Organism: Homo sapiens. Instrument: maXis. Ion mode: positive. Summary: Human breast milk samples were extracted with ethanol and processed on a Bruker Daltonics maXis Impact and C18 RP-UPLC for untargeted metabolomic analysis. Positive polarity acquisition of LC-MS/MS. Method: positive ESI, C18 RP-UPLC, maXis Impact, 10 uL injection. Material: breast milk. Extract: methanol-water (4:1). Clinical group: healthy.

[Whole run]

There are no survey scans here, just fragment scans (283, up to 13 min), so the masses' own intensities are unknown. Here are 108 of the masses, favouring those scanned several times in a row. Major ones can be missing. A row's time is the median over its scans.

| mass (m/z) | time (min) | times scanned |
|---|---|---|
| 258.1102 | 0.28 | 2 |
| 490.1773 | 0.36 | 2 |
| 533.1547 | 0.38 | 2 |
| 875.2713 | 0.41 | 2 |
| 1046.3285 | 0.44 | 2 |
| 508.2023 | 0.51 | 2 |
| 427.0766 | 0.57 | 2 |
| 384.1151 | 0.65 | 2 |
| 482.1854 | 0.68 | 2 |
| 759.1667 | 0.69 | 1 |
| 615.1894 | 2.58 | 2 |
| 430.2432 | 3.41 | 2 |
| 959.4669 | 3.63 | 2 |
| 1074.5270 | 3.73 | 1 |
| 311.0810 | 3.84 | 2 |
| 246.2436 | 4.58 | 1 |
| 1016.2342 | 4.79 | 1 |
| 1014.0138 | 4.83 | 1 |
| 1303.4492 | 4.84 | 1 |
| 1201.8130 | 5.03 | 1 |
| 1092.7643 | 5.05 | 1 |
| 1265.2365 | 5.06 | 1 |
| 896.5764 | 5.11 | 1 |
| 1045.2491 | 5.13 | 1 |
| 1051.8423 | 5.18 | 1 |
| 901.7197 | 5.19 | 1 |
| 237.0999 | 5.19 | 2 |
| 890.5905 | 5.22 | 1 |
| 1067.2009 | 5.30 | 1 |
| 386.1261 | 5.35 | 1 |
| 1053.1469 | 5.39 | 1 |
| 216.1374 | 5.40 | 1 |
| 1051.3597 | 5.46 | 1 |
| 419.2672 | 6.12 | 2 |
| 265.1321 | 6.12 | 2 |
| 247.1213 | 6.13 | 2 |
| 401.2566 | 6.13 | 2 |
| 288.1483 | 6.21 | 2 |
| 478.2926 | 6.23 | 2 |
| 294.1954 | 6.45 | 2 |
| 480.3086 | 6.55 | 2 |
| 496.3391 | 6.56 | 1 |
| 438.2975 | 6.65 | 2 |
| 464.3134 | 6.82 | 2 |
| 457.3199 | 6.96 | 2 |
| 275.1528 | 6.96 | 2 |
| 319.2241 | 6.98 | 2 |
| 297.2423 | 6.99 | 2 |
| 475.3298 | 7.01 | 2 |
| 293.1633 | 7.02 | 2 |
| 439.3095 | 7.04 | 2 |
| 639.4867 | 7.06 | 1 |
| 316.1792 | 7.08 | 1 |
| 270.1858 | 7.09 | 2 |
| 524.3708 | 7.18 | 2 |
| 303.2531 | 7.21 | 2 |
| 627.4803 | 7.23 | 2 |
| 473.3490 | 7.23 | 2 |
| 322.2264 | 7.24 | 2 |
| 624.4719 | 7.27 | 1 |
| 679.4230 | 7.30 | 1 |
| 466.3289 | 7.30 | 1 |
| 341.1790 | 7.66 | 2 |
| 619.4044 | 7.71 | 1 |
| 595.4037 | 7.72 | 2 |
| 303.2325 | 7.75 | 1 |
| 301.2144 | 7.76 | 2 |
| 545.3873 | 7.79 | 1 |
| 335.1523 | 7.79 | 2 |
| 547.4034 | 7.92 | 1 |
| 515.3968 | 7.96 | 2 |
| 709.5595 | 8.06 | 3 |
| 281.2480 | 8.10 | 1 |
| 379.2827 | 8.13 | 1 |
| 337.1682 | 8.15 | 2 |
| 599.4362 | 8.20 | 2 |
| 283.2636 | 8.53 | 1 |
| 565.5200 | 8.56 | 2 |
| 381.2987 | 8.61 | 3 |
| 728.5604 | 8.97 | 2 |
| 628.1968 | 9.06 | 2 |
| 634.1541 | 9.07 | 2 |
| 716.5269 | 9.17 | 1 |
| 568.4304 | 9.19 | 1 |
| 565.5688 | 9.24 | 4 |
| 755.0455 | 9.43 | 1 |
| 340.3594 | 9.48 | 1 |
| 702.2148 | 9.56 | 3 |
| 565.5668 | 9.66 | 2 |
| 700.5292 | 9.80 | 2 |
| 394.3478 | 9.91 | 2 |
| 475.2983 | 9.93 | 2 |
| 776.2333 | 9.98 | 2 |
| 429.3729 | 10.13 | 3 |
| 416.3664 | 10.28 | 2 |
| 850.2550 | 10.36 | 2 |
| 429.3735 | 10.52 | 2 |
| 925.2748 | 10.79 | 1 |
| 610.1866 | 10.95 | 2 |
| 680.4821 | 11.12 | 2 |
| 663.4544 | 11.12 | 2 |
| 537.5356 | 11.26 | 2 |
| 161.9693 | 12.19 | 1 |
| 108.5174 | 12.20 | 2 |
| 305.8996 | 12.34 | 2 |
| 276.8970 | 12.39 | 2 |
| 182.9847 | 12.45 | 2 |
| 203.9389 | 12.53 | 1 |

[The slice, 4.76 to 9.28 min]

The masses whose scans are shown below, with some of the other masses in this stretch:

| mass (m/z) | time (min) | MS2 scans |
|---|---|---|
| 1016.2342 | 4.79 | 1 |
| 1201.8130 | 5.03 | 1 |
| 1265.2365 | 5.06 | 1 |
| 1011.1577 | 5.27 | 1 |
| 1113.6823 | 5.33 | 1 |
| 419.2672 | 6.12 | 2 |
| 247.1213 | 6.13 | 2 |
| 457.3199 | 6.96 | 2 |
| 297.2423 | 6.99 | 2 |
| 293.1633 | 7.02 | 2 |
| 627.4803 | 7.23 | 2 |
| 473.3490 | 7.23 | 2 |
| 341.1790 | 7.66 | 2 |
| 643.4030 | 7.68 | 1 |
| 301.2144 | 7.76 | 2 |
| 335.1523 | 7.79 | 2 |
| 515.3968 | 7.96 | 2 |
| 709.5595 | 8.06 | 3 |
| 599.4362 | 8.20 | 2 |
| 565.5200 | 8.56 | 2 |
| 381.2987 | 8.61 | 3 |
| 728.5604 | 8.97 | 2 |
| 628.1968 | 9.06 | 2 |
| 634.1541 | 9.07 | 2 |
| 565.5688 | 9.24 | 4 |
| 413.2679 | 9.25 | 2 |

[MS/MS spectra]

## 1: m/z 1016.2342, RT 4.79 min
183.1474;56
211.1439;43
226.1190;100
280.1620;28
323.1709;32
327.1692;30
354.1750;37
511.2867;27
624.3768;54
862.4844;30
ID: No formula scored well. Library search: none.

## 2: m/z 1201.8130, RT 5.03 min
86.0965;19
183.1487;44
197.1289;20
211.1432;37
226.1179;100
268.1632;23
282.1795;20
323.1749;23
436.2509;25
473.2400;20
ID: Low-mass fragments fit 86.0965 C5H12N+. Often a marker: 86.0965 (leucine or isoleucine immonium); isomers are possible. No formula scored well. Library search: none.

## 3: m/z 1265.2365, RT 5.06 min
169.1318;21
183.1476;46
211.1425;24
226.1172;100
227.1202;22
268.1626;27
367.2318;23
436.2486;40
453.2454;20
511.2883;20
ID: No formula scored well. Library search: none.

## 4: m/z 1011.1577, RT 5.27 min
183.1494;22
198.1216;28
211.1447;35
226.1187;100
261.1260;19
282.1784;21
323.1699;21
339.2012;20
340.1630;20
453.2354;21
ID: No formula scored well. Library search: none.

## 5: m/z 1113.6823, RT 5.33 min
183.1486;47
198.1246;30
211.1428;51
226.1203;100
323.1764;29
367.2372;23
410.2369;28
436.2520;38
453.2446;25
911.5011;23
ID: No formula scored well. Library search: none.

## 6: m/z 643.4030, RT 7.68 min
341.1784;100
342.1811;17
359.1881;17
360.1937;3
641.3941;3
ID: No formula scored well. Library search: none.

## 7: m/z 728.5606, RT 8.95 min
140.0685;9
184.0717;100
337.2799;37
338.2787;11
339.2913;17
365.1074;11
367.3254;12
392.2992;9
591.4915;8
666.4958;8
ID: The ion is C41H79NO7P+. A better scan would help confirm this.

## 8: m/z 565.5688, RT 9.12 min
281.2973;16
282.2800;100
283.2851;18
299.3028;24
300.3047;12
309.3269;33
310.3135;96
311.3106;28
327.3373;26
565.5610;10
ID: The ion is C36H73N2O2+. A better scan would help confirm this.

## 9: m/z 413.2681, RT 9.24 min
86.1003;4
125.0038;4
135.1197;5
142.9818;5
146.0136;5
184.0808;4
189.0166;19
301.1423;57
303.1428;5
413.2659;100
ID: Tentatively Diisooctyl phthalate, CC(C)CCCCCOC(=O)c1ccccc1C(=O)OCCCCCC(C)C or a related isomer (C24H38O4, [M+Na]+). Likely class: Benzene and substituted derivatives. A better scan would help confirm this.
Peaks:
- m/z 413.2659 C24H38NaO4+ precursor
- m/z 301.1423 C16H22NaO4+
- m/z 189.0166 C8H6NaO4+

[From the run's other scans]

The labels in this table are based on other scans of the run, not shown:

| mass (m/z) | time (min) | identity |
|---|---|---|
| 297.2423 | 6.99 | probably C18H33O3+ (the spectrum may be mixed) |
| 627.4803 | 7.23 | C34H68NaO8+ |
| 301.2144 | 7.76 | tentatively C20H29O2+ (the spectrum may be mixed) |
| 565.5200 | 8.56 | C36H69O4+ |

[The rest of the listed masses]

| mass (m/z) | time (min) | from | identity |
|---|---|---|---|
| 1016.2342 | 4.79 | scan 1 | unlabelled |
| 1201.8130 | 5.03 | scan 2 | unlabelled |
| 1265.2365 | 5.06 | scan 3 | unlabelled |
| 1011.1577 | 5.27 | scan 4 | unlabelled |
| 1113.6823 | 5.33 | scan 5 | unlabelled |
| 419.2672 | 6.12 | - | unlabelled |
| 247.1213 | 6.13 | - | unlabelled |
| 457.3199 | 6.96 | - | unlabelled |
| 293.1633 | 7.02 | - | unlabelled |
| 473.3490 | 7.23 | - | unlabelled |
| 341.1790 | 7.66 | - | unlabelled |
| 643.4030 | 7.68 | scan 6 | unlabelled |
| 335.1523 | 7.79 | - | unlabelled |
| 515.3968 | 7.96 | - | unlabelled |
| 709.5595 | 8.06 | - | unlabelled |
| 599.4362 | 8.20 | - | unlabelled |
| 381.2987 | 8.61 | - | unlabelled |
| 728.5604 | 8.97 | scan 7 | probably C41H79NO7P+ |
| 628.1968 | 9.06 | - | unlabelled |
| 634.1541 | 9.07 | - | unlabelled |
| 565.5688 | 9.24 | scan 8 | probably C36H73N2O2+ |
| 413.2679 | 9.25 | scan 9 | tentatively Diisooctyl phthalate or an isomer, C24H38O4 [M+Na]+, usually a lab contaminant |